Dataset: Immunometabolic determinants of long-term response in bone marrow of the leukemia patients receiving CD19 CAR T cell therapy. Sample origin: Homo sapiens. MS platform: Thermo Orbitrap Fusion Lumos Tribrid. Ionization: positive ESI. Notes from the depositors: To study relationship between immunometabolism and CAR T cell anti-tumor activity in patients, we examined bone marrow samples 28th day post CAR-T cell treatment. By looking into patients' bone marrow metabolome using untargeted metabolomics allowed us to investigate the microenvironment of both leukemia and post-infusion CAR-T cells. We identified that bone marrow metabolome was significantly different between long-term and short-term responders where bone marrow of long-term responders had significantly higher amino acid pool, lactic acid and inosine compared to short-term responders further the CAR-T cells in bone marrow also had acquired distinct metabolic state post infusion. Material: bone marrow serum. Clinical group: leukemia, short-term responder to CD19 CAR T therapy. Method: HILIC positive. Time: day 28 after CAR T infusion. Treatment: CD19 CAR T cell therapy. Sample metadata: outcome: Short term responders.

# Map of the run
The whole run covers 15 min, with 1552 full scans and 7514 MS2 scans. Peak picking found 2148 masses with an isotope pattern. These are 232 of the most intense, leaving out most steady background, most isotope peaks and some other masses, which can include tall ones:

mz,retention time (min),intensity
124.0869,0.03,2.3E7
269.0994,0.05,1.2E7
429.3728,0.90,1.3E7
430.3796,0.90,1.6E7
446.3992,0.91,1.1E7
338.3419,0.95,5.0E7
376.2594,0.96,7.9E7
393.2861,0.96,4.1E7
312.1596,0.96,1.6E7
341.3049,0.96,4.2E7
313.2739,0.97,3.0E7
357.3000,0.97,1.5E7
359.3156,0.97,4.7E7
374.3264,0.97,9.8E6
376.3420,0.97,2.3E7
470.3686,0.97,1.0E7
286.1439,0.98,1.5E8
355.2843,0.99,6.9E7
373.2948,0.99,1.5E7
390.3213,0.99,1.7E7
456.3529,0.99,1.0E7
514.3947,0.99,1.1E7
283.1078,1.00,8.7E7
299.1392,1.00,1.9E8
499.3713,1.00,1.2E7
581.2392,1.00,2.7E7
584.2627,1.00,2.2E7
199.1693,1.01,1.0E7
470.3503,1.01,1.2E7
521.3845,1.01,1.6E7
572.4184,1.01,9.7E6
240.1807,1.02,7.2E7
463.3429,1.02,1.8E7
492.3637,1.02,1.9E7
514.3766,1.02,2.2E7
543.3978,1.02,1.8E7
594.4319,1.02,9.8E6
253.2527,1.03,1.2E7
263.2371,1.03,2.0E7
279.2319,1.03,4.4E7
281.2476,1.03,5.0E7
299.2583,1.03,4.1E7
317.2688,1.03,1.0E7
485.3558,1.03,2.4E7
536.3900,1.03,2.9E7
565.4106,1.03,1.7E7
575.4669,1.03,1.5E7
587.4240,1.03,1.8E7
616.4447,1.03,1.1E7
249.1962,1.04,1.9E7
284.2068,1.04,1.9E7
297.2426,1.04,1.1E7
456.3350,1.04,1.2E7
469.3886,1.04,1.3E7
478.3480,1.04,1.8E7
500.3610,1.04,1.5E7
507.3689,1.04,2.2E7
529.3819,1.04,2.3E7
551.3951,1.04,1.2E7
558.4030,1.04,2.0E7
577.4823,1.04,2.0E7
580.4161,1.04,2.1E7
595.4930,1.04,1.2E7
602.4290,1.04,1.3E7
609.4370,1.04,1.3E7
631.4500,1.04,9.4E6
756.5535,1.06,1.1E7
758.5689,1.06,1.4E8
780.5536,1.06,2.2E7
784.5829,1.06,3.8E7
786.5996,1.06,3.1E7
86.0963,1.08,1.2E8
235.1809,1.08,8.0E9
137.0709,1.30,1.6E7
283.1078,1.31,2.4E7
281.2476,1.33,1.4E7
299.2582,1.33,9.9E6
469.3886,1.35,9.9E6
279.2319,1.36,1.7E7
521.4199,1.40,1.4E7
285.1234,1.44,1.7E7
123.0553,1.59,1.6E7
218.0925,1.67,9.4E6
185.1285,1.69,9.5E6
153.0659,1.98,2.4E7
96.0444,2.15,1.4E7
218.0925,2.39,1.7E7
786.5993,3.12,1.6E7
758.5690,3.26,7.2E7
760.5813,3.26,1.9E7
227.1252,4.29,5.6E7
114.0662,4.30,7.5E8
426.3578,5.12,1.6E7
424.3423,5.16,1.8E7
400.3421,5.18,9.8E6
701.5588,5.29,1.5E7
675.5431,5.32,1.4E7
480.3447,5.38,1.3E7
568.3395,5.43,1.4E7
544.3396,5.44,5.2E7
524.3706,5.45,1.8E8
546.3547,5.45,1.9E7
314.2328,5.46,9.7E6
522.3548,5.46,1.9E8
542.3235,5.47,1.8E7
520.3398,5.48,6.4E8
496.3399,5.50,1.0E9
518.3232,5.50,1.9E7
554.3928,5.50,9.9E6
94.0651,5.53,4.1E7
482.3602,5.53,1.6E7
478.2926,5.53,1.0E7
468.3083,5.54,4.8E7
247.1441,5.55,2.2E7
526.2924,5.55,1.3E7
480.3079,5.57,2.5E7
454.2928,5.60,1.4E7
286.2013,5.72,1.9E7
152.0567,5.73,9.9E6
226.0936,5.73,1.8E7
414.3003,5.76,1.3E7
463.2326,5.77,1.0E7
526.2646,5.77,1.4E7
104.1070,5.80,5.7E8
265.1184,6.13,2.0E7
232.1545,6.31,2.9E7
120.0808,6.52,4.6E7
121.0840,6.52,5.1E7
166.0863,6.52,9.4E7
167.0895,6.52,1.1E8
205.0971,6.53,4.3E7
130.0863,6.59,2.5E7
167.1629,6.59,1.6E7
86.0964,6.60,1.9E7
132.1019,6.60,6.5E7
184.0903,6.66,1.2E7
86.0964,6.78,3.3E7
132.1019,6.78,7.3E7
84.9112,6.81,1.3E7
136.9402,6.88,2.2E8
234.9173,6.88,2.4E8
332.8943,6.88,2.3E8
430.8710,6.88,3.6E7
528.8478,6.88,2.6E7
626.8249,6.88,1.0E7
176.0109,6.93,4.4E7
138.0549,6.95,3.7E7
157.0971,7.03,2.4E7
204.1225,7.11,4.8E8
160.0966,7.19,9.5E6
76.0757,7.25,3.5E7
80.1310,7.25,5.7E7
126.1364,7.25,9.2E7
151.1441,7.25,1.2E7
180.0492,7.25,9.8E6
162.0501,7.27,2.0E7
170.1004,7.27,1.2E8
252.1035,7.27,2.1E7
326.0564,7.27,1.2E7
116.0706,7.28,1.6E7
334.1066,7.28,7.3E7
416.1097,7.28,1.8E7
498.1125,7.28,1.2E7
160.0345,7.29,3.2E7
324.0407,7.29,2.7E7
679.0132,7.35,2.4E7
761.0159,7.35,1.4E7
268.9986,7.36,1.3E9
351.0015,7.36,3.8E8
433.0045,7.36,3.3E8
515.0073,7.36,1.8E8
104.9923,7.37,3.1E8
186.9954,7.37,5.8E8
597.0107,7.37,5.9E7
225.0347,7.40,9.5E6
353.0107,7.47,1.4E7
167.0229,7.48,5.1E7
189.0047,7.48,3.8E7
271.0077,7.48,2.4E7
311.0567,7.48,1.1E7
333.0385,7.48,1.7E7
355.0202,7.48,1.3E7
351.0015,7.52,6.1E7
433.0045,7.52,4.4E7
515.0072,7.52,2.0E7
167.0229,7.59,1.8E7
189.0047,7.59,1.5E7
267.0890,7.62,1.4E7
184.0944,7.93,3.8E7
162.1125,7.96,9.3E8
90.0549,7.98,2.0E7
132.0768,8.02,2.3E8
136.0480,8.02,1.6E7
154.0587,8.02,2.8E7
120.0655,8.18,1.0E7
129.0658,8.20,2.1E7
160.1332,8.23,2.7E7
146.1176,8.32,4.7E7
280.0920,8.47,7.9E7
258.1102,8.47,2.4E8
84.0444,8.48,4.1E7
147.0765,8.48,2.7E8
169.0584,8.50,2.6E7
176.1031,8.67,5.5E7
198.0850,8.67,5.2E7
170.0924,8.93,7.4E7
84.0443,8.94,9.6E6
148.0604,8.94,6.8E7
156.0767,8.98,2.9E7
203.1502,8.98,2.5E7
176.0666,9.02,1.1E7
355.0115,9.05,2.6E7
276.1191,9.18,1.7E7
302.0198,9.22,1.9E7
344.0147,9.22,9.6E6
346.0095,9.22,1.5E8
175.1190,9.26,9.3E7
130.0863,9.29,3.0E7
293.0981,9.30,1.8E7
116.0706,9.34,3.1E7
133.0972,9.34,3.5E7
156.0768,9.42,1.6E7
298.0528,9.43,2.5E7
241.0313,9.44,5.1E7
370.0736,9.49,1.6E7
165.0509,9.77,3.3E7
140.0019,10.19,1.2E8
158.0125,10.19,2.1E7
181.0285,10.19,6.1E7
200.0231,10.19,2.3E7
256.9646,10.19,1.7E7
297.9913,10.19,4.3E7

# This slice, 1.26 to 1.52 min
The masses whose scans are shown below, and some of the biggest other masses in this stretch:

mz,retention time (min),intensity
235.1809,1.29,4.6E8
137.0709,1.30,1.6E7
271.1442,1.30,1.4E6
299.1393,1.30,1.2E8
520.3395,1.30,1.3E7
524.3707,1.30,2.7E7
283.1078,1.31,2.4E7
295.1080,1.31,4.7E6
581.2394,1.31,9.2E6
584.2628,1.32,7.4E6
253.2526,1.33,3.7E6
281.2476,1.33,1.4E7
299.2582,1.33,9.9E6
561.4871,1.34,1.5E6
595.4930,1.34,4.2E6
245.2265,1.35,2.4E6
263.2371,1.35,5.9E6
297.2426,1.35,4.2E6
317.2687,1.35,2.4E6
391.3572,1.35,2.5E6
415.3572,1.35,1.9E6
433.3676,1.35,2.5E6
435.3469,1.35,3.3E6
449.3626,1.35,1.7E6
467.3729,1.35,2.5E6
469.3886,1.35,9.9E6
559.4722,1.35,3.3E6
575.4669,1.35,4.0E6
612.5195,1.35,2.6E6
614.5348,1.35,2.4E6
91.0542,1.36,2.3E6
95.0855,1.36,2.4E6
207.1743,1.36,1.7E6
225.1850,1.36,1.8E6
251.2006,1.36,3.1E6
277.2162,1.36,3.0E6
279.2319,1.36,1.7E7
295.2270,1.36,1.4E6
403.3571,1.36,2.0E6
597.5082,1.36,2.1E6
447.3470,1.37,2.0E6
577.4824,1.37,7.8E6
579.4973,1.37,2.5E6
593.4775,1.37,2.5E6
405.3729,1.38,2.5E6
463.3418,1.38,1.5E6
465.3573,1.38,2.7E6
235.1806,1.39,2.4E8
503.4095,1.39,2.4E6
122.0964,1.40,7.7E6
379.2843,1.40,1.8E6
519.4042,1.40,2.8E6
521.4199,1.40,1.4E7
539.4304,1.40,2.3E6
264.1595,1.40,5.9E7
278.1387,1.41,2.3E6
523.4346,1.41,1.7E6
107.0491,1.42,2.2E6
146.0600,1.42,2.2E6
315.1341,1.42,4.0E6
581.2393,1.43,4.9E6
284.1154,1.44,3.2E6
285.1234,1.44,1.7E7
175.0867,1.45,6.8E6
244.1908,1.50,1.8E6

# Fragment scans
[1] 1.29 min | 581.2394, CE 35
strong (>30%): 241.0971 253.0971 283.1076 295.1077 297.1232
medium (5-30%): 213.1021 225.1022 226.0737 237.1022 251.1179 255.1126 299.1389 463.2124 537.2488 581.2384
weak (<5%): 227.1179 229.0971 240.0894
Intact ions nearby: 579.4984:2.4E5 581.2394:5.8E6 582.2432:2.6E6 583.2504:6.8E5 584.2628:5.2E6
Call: Best ion formula, uncertain: C33H33N4O6+. (p = 0.56).
Annotated peaks: 213.1021 C13H13N2O+; 225.1022 C14H13N2O+; 227.1179 C14H15N2O+; 229.0971 C13H13N2O2+; 237.1022 C15H13N2O+; 241.0971 C14H13N2O2+; 251.1179 C16H15N2O+; 253.0971 C15H13N2O2+; 255.1126 C15H15N2O2+; 283.1076 C16H15N2O3+; 295.1077 C17H15N2O3+; 297.1232 C17H17N2O3+; 299.1389 C17H19N2O3+; 463.2124 C29H27N4O2+; 537.2488 C32H33N4O4+ loss of CO2; 581.2384 C33H33N4O6+ precursor

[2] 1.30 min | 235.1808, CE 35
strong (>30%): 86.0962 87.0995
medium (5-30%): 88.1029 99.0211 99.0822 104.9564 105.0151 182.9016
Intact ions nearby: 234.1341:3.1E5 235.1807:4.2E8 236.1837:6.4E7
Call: Likely formula C14H22N2O ([M+H]+, ion C14H23N2O+). Much of the strong signal is not assigned to this ion.

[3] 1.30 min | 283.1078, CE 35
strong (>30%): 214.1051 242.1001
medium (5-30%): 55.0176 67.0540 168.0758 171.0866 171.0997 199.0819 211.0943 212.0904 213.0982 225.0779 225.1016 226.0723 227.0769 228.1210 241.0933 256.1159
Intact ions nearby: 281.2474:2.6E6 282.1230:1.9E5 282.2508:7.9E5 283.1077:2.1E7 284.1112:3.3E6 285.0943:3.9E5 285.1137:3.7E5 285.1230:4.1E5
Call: Best ion formula, uncertain: C16H15N2O3+. The call may need more than this one scan. Much of the strong signal is not assigned to this ion.

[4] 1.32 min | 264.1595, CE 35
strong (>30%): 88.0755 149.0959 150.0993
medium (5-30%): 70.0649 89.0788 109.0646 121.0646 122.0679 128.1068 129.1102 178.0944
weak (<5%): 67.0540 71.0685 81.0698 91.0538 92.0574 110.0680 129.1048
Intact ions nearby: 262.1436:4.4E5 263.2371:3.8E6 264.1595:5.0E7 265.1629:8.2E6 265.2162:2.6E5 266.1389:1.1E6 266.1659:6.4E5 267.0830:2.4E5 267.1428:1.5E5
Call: Likely formula C15H21NO3 ([M+H]+, ion C15H22NO3+). Much of the strong signal is not assigned to this ion.

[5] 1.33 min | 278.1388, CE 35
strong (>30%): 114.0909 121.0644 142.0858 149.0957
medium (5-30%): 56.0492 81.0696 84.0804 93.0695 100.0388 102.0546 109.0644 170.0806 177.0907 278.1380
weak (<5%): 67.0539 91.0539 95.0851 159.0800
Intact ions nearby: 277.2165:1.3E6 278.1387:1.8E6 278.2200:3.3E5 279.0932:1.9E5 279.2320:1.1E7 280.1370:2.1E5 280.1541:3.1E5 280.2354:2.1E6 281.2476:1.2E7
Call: The ion is C15H20NO4+. (p = 0.99). Class: Carboxylic acids and derivatives.
Annotated peaks: 56.0492 C3H6N+; 67.0539 C5H7+; 81.0696 C6H9+; 84.0804 C5H10N+; 91.0539 C7H7+; 93.0695 C7H9+; 95.0851 C7H11+; 100.0388 C4H6NO2+; 102.0546 C4H8NO2+; 109.0644 C7H9O+; 114.0909 C6H12NO+; 121.0644 C8H9O+; 142.0858 C7H12NO2+; 149.0957 C10H13O+; 159.0800 C11H11O+; 170.0806 C8H12NO3+; 177.0907 C11H13O2+; 278.1380 C15H20NO4+ precursor

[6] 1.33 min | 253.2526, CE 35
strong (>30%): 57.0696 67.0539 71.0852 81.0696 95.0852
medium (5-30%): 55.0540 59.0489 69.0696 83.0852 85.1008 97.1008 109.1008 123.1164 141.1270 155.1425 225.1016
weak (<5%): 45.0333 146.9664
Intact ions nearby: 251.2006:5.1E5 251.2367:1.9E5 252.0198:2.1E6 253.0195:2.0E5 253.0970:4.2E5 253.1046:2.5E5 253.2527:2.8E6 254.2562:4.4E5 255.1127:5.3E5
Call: The ion is C17H33O+. (p = 1.00). Class: Fatty Acyls.
Annotated peaks: 45.0333 C2H5O+; 55.0540 C4H7+; 57.0696 C4H9+; 59.0489 C3H7O+; 67.0539 C5H7+; 69.0696 C5H9+; 71.0852 C5H11+; 81.0696 C6H9+; 83.0852 C6H11+; 85.1008 C6H13+; 95.0852 C7H11+; 97.1008 C7H13+; 109.1008 C8H13+; 123.1164 C9H15+; 141.1270 C9H17O+; 155.1425 C10H19O+ loss of C7H14

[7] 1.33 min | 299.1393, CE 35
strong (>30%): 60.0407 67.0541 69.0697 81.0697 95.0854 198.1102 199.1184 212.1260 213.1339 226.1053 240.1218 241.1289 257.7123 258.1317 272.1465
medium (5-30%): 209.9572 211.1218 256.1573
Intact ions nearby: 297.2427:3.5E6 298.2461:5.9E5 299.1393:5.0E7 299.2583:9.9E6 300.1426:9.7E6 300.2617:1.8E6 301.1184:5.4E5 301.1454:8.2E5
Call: The ion is C17H19N2O3+. A better scan would help confirm this. Much of the strong signal is not assigned to this ion.

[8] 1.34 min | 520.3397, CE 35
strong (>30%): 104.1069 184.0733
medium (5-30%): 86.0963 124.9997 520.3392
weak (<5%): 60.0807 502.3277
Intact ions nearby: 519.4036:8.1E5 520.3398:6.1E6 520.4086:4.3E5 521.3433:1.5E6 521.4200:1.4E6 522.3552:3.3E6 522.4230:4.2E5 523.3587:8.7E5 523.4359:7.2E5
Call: lysophosphatidylcholine; LPC 18:2; C26H50NO7P; [M+H]+. The chain is known only by its carbons and double bonds.
Annotated peaks: 86.0963 C5H12N+; 104.1069 C5H14NO+; 124.9997 C2H6O4P+; 184.0733 C5H15NO4P+; 520.3392 C26H51NO7P+ precursor

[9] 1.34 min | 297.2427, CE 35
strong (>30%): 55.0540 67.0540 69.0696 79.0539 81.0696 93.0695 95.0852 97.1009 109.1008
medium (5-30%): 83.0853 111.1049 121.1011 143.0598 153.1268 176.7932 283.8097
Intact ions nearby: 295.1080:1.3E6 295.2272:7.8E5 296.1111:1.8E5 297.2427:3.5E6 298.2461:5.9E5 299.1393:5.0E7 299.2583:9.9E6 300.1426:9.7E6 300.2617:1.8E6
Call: The ion is C18H33O3+. (p = 1.00).
Annotated peaks: 55.0540 C4H7+; 67.0540 C5H7+; 69.0696 C5H9+; 79.0539 C6H7+; 81.0696 C6H9+; 83.0853 C6H11+; 93.0695 C7H9+; 95.0852 C7H11+; 97.1009 C7H13+; 109.1008 C8H13+; 121.1011 C9H13+; 153.1268 C10H17O+

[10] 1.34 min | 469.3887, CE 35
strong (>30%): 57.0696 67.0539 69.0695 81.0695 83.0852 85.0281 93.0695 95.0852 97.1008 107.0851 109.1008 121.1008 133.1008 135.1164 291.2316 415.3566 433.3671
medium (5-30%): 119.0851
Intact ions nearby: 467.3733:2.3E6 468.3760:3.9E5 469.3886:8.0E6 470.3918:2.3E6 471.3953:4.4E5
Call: Level 4: C28H52O5 | [M+H]+.
Annotated peaks: 57.0696 C4H9+; 67.0539 C5H7+; 69.0695 C5H9+; 81.0695 C6H9+; 83.0852 C6H11+; 85.0281 C4H5O2+; 93.0695 C7H9+; 95.0852 C7H11+; 97.1008 C7H13+; 107.0851 C8H11+; 109.1008 C8H13+; 119.0851 C9H11+; 121.1008 C9H13+; 133.1008 C10H13+; 135.1164 C10H15+; 415.3566 C28H47O2+ loss of 3 H2O; 433.3671 C28H49O3+ loss of 2 H2O

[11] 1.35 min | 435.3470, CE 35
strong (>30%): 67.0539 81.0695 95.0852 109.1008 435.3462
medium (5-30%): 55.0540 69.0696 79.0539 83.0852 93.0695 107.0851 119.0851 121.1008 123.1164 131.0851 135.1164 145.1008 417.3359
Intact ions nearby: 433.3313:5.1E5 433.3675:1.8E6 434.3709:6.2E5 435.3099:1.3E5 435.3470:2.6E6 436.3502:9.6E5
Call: The ion is C27H47O4+. (p = 0.97).
Annotated peaks: 55.0540 C4H7+; 67.0539 C5H7+; 69.0696 C5H9+; 79.0539 C6H7+; 81.0695 C6H9+; 83.0852 C6H11+; 93.0695 C7H9+; 95.0852 C7H11+; 107.0851 C8H11+; 109.1008 C8H13+; 119.0851 C9H11+; 121.1008 C9H13+; 123.1164 C9H15+; 131.0851 C10H11+; 135.1164 C10H15+; 145.1008 C11H13+; 417.3359 C27H45O3+ loss of H2O; 435.3462 C27H47O4+ precursor

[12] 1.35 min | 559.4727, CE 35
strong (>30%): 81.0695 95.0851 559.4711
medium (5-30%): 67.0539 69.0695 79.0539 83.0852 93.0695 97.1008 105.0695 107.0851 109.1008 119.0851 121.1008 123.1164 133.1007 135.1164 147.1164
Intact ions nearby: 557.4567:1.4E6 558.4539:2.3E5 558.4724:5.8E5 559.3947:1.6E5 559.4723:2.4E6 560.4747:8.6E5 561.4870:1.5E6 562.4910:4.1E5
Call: Best ion formula, uncertain: C36H63O4+. (p = 0.82).
Annotated peaks: 67.0539 C5H7+; 69.0695 C5H9+; 79.0539 C6H7+; 81.0695 C6H9+; 83.0852 C6H11+; 93.0695 C7H9+; 95.0851 C7H11+; 97.1008 C7H13+; 105.0695 C8H9+; 107.0851 C8H11+; 109.1008 C8H13+; 119.0851 C9H11+; 121.1008 C9H13+; 123.1164 C9H15+; 133.1007 C10H13+; 135.1164 C10H15+; 147.1164 C11H15+; 559.4711 C36H63O4+ precursor

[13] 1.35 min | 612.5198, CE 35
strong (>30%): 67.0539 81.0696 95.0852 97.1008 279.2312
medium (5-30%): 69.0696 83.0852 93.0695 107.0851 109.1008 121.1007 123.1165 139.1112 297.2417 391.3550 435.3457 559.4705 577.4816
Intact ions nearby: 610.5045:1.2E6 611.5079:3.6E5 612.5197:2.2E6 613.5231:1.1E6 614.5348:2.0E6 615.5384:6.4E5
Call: Probably FA 36:3;O4, C36H66O6, as [M+NH4]+. (p = 0.81).
Annotated peaks: 67.0539 C5H7+; 69.0696 C5H9+; 81.0696 C6H9+; 83.0852 C6H11+; 93.0695 C7H9+; 95.0852 C7H11+; 97.1008 C7H13+; 107.0851 C8H11+; 109.1008 C8H13+; 121.1007 C9H13+; 123.1165 C9H15+; 139.1112 C9H15O+; 279.2312 C18H31O2+; 297.2417 C18H33O3+; 391.3550 C26H47O2+; 559.4705 C36H63O4+ loss of 2 H2O + NH3; 577.4816 C36H65O5+ loss of H2O + NH3

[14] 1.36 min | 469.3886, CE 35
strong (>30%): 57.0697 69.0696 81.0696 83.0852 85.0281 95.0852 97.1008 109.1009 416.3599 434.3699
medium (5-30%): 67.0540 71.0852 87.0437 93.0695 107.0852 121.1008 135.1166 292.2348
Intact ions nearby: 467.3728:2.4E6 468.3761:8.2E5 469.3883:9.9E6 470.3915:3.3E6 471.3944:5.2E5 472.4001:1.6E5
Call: Ion C28H53O5+; neutral C28H52O5, RDBE 3; structure open.
Annotated peaks: 57.0697 C4H9+; 67.0540 C5H7+; 69.0696 C5H9+; 71.0852 C5H11+; 81.0696 C6H9+; 83.0852 C6H11+; 85.0281 C4H5O2+; 87.0437 C4H7O2+; 93.0695 C7H9+; 95.0852 C7H11+; 97.1008 C7H13+; 107.0852 C8H11+; 109.1009 C8H13+; 121.1008 C9H13+; 135.1166 C10H15+

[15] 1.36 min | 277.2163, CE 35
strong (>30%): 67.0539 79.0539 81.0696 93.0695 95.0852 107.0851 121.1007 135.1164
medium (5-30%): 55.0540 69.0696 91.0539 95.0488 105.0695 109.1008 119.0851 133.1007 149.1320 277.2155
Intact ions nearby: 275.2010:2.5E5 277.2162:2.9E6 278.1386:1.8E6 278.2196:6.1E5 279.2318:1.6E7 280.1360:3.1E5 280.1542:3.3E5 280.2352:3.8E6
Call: The ion is C18H29O2+. (p = 1.00).
Annotated peaks: 55.0540 C4H7+; 67.0539 C5H7+; 69.0696 C5H9+; 79.0539 C6H7+; 81.0696 C6H9+; 91.0539 C7H7+; 93.0695 C7H9+; 95.0488 C6H7O+; 95.0852 C7H11+; 105.0695 C8H9+; 107.0851 C8H11+; 109.1008 C8H13+; 119.0851 C9H11+; 121.1007 C9H13+; 133.1007 C10H13+; 135.1164 C10H15+; 149.1320 C11H17+; 277.2155 C18H29O2+ precursor

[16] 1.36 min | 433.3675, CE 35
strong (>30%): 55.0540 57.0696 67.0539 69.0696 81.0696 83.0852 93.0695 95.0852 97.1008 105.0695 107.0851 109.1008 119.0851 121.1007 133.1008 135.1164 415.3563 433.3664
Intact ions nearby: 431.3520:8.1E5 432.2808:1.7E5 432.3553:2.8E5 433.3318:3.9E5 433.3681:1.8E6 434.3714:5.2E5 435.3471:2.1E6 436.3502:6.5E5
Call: Comes out with scan 10, and the two masses fit one molecule, C28H52O5, as [M+H]+ there and [M+H-2H2O]+ here. The ion is then C28H49O3+.
Annotated peaks: 55.0540 C4H7+; 57.0696 C4H9+; 67.0539 C5H7+; 69.0696 C5H9+; 81.0696 C6H9+; 83.0852 C6H11+; 93.0695 C7H9+; 95.0852 C7H11+; 97.1008 C7H13+; 105.0695 C8H9+; 107.0851 C8H11+; 109.1008 C8H13+; 119.0851 C9H11+; 121.1007 C9H13+; 133.1008 C10H13+; 135.1164 C10H15+; 415.3563 C28H47O2+ loss of H2O; 433.3664 C28H49O3+ precursor

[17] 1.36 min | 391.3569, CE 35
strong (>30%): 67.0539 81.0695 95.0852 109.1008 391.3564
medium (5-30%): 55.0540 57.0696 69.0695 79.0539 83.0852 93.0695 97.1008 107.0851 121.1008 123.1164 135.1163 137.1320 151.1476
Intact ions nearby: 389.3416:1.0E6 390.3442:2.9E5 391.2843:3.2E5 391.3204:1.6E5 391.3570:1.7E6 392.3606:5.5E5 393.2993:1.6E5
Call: The ion is C26H47O2+. (p = 0.98). Class: Fatty Acyls.
Annotated peaks: 55.0540 C4H7+; 57.0696 C4H9+; 67.0539 C5H7+; 69.0695 C5H9+; 79.0539 C6H7+; 81.0695 C6H9+; 83.0852 C6H11+; 93.0695 C7H9+; 95.0852 C7H11+; 97.1008 C7H13+; 107.0851 C8H11+; 109.1008 C8H13+; 121.1008 C9H13+; 123.1164 C9H15+; 135.1163 C10H15+; 137.1320 C10H17+; 151.1476 C11H19+; 391.3564 C26H47O2+ precursor

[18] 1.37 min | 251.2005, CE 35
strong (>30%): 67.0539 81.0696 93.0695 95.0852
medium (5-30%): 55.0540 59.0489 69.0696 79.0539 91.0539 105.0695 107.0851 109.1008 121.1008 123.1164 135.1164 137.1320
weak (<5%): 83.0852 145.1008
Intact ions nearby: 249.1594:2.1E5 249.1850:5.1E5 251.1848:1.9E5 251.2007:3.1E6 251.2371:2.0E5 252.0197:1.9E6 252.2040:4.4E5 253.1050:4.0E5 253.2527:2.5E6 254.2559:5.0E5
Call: The ion is C16H27O2+. (p = 1.00). Class: Fatty Acyls.
Annotated peaks: 55.0540 C4H7+; 59.0489 C3H7O+; 67.0539 C5H7+; 69.0696 C5H9+; 79.0539 C6H7+; 81.0696 C6H9+; 83.0852 C6H11+; 91.0539 C7H7+; 93.0695 C7H9+; 95.0852 C7H11+; 105.0695 C8H9+; 107.0851 C8H11+; 109.1008 C8H13+; 121.1008 C9H13+; 123.1164 C9H15+; 135.1164 C10H15+; 137.1320 C10H17+

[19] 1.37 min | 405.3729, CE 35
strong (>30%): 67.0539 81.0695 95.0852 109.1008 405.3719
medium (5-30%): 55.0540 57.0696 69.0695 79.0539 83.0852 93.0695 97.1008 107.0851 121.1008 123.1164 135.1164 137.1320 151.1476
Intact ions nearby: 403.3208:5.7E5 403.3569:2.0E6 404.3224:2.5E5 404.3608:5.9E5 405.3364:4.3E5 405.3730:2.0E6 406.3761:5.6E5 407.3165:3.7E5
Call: The ion is C27H49O2+. (p = 0.92). Class: Fatty Acyls.
Annotated peaks: 55.0540 C4H7+; 57.0696 C4H9+; 67.0539 C5H7+; 69.0695 C5H9+; 79.0539 C6H7+; 81.0695 C6H9+; 83.0852 C6H11+; 93.0695 C7H9+; 95.0852 C7H11+; 97.1008 C7H13+; 107.0851 C8H11+; 109.1008 C8H13+; 121.1008 C9H13+; 123.1164 C9H15+; 135.1164 C10H15+; 137.1320 C10H17+; 151.1476 C11H19+; 405.3719 C27H49O2+ precursor

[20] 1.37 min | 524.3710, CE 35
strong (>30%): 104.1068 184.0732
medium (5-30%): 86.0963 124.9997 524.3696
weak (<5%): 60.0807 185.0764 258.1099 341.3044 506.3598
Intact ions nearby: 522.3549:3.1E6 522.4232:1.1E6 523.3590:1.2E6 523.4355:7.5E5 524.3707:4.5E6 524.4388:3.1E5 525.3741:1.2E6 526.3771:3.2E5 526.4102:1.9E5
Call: LPC 18:0, C26H54NO7P, [M+H]+; lysophosphatidylcholine by its class-specific fragments. The spectrum gives chain length, not branching or attachment site.
Annotated peaks: 86.0963 C5H12N+; 104.1068 C5H14NO+; 124.9997 C2H6O4P+; 184.0732 C5H15NO4P+; 524.3696 C26H55NO7P+ precursor

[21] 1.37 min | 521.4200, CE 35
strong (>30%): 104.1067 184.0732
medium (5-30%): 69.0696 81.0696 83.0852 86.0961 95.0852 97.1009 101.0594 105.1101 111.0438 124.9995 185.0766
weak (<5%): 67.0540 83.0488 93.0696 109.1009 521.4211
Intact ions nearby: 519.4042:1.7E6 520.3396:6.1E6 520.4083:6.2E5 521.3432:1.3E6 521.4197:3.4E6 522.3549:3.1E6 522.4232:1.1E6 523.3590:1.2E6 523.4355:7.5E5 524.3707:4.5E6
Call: Low-mass fragments fit 111.0438 C6H7O2+, 104.1067 C5H14NO+, 101.0594 C5H9O2+, 97.1009 C7H13+, 95.0852 C7H11+, 86.0961 C5H12N+, 83.0852 C6H11+, 81.0696 C6H9+, 69.0696 C5H9+. Possible markers: 104.1067 (choline).

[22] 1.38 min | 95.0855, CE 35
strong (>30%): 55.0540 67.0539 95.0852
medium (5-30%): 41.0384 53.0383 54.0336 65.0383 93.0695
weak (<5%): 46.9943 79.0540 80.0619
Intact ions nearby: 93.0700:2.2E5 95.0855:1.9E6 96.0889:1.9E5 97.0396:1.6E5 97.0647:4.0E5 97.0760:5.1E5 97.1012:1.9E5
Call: Comes out with scan 13, which has this ion among its fragments, so it may be a piece broken off in the ion source. Without that clue: The ion is C7H11+. (p = 1.00).
Annotated peaks: 41.0384 C3H5+ loss of C4H6; 53.0383 C4H5+ loss of C3H6; 55.0540 C4H7+ loss of C3H4; 65.0383 C5H5+ loss of C2H6; 67.0539 C5H7+ loss of C2H4; 95.0852 C7H11+ precursor

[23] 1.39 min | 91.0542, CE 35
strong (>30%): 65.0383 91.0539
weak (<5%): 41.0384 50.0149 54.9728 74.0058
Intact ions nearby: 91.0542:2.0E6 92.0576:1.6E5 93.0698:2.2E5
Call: Appears at about the same time as scan 15, which has this ion among its fragments, so it may be a piece formed before the scan. Going by this scan only: The ion is C7H7+. (p = 0.95).
Annotated peaks: 41.0384 C3H5+ loss of C4H2; 65.0383 C5H5+ loss of C2H2; 91.0539 C7H7+ precursor

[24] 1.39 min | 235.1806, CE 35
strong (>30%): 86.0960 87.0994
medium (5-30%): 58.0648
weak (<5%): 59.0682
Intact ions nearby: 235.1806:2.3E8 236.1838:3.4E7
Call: Likely formula C14H22N2O ([M+H]+, ion C14H23N2O+). (p = 0.99). Class: Benzene and substituted derivatives.
Annotated peaks: 58.0648 C3H8N+; 86.0960 C5H12N+

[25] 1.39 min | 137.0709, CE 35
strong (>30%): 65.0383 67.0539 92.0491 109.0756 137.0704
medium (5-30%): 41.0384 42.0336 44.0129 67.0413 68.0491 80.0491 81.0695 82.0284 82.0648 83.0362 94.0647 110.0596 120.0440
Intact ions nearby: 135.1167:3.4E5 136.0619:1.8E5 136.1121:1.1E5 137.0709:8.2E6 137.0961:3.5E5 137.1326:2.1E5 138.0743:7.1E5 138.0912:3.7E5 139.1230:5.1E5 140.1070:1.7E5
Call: The ion is C7H9N2O+. (p = 1.00).
Annotated peaks: 41.0384 C3H5+ loss of C4H4N2O; 42.0336 C2H4N+ loss of C5H5NO; 44.0129 CH2NO+ loss of C6H7N; 65.0383 C5H5+ loss of C2H4N2O; 67.0539 C5H7+ loss of C2H2N2O; 68.0491 C4H6N+ loss of C3H3NO; 80.0491 C5H6N+ loss of C2H3NO; 81.0695 C6H9+ loss of CN2O; 82.0284 C4H4NO+ loss of C3H5N; 82.0648 C5H8N+ loss of C2HNO; 92.0491 C6H6N+ loss of CH3NO; 94.0647 C6H8N+ loss of HNCO; 109.0756 C6H9N2+ loss of CO; 110.0596 C6H8NO+ loss of HCN; 120.0440 C7H6NO+ loss of NH3; 137.0704 C7H9N2O+ precursor

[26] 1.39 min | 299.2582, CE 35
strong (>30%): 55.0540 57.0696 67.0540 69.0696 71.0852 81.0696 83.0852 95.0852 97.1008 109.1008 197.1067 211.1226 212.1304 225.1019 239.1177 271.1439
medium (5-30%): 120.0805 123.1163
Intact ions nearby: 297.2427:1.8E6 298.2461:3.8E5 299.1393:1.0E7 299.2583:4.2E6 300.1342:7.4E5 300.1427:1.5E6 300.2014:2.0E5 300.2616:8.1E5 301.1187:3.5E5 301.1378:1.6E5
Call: Low-mass fragments fit 123.1163 C9H15+, 109.1008 C8H13+, 97.1008 C7H13+, 95.0852 C7H11+, 83.0852 C6H11+, 81.0696 C6H9+, 71.0852 C5H11+, 69.0696 C5H9+, 67.0540 C5H7+, 57.0696 C4H9+, 55.0540 C4H7+. Ranked ion formulas (unconfirmed): C18H35O3+ 0.36. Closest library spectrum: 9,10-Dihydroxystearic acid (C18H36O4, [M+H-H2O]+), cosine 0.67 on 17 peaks; too weak to name it. The spectrum may be mixed.

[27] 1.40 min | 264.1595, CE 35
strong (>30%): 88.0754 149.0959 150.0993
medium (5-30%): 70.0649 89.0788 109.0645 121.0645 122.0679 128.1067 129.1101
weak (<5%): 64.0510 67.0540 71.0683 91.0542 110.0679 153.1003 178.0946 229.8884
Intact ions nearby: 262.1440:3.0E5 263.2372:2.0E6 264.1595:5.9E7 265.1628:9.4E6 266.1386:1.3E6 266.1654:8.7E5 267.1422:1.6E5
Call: Likely formula C15H21NO3 ([M+H]+, ion C15H22NO3+). Much of the strong signal is not assigned to this ion.

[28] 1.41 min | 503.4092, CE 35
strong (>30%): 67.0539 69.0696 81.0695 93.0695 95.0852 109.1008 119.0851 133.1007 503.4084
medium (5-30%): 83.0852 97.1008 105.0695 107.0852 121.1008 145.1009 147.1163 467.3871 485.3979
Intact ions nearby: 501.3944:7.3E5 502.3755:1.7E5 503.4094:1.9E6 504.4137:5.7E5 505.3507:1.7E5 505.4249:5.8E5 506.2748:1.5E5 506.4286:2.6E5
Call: The ion is C32H55O4+. (p = 0.99).
Annotated peaks: 67.0539 C5H7+; 69.0696 C5H9+; 81.0695 C6H9+; 83.0852 C6H11+; 93.0695 C7H9+; 95.0852 C7H11+; 97.1008 C7H13+; 105.0695 C8H9+; 107.0852 C8H11+; 109.1008 C8H13+; 119.0851 C9H11+; 121.1008 C9H13+; 133.1007 C10H13+; 145.1009 C11H13+; 147.1163 C11H15+; 467.3871 C32H51O2+ loss of 2 H2O; 485.3979 C32H53O3+ loss of H2O; 503.4084 C32H55O4+ precursor

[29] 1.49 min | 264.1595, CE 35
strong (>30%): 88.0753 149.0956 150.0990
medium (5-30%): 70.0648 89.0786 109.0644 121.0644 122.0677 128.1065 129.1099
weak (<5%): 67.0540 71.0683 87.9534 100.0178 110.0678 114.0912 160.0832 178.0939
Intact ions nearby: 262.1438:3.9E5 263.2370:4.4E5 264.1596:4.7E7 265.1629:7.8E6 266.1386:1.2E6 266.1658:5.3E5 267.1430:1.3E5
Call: Likely formula C15H21NO3 ([M+H]+, ion C15H22NO3+). (p = 0.96).
Annotated peaks: 70.0648 C4H8N+; 88.0753 C4H10NO+; 109.0644 C7H9O+; 121.0644 C8H9O+; 128.1065 C7H14NO+; 149.0956 C10H13O+
Possible structures for C15H21NO3 [M+H]+ (probability): 1-(4-methoxyphenyl)-2-methyl-2-morpholin-4-ylpropan-1-one, COc1ccc(C(=O)C(C)(C)N2CCOCC2)cc1 0.27; 1-(3-methoxyphenyl)-2-methyl-2-morpholin-4-ylpropan-1-one, COc1cccc(C(=O)C(C)(C)N2CCOCC2)c1 0.05; 2-(4-methoxyphenyl)-2-methyl-1-morpholin-4-ylpropan-1-one, COc1ccc(C(C)(C)C(=O)N2CCOCC2)cc1 0.04; none of these 0.64

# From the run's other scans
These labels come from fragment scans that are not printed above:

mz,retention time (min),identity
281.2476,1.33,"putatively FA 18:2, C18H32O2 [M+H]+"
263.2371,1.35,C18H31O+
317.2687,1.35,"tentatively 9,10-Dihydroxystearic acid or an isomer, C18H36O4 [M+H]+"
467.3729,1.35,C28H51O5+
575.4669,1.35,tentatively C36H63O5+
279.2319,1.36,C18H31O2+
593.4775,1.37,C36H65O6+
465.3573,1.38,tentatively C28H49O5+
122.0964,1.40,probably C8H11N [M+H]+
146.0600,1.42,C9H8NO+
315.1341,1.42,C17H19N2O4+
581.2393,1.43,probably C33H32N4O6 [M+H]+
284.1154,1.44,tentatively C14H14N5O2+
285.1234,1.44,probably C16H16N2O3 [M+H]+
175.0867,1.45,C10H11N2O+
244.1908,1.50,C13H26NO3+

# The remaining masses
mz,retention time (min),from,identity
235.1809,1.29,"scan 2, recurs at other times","probably C14H22N2O [M+H]+ (the spectrum may be mixed) (perhaps background, or a peak's tail)"
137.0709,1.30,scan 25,C7H9N2O+
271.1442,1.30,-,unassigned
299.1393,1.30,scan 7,probably C17H19N2O3+ (the spectrum may be mixed)
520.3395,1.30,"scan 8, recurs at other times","LPC 18:2, C26H50NO7P [M+H]+ (perhaps background, or a peak's tail)"
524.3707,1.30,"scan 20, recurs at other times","LPC 18:0, C26H54NO7P [M+H]+ (perhaps background, or a peak's tail)"
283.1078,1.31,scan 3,tentatively C16H15N2O3+ (the spectrum may be mixed)
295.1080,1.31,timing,probably an in-source fragment of the molecule that gives 581.2394 (tentatively C33H33N4O6+)
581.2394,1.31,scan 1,tentatively C33H33N4O6+
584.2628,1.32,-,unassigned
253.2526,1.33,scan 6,C17H33O+
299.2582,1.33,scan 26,unassigned
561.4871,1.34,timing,probably [2M+H]+ of the molecule that gives 281.2476 (putatively FA 18:2)
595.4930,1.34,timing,probably [M+H]+ of the molecule that gives 612.5195 (likely FA 36:3;O4)
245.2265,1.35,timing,probably [M+H-2H2O]+ of the molecule that gives 281.2476 (putatively FA 18:2)
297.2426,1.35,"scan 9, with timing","C18H33O3+, probably an in-source fragment of the molecule that gives 612.5195 (likely FA 36:3;O4)"
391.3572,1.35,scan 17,C26H47O2+
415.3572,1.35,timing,probably an in-source fragment of the molecule that gives 469.3886 (C28H52O5)
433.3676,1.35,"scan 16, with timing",probably [M+H-2H2O]+ of the molecule that gives 469.3886 (C28H52O5)
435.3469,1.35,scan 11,C27H47O4+
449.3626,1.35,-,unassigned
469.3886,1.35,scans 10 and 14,probably C28H52O5 [M+H]+
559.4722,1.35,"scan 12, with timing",probably [M+H-2H2O]+ of the molecule that gives 612.5195 (likely FA 36:3;O4)
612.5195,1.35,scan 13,"likely FA 36:3;O4, C36H66O6 [M+NH4]+"
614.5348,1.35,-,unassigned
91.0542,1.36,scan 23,C7H7+
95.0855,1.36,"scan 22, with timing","C7H11+, probably an in-source fragment of the molecule that gives 612.5195 (likely FA 36:3;O4)"
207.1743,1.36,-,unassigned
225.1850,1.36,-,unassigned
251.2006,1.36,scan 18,C16H27O2+
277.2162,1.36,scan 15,C18H29O2+
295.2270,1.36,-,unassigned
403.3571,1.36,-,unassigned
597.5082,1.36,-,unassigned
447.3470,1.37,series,"probably a PEG-type polymer or detergent, one of a series with steps of C2H4O"
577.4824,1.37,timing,probably [M+H-H2O]+ of the molecule that gives 612.5195 (likely FA 36:3;O4)
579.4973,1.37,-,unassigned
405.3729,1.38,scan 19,C27H49O2+
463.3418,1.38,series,"probably a PEG-type polymer or detergent, one of a series with steps of C2H4O"
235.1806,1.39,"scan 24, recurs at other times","probably C14H22N2O [M+H]+ (perhaps background, or a peak's tail)"
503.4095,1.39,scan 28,"C32H55O4+, in a PEG-type series, so probably a contaminant"
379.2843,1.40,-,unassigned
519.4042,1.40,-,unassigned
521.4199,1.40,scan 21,unassigned
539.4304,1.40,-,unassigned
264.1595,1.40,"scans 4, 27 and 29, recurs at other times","probably C15H21NO3 [M+H]+ (the spectrum may be mixed) (perhaps background, or a peak's tail)"
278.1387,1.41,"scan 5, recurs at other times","C15H20NO4+ (perhaps background, or a peak's tail)"
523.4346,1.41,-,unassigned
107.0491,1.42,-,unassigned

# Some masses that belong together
- At 1.33 min, 3 masses probably come from one molecule, putatively FA 18:2 (C18H32O2): 281.2476 [M+H]+, 245.2265 [M+H-2H2O]+ and 561.4871 [2M+H]+.
- At 1.35 min, 6 masses probably come from one molecule, likely FA 36:3;O4 (C36H66O6): 612.5195 [M+NH4]+, 595.4930 [M+H]+, 577.4824 [M+H-H2O]+, 559.4722 [M+H-2H2O]+, 95.0855 fragment and 297.2426 fragment.
- At 1.35 min, 3 masses probably come from one molecule, C28H52O5: 469.3886 [M+H]+, 433.3676 [M+H-2H2O]+ and 415.3572 fragment.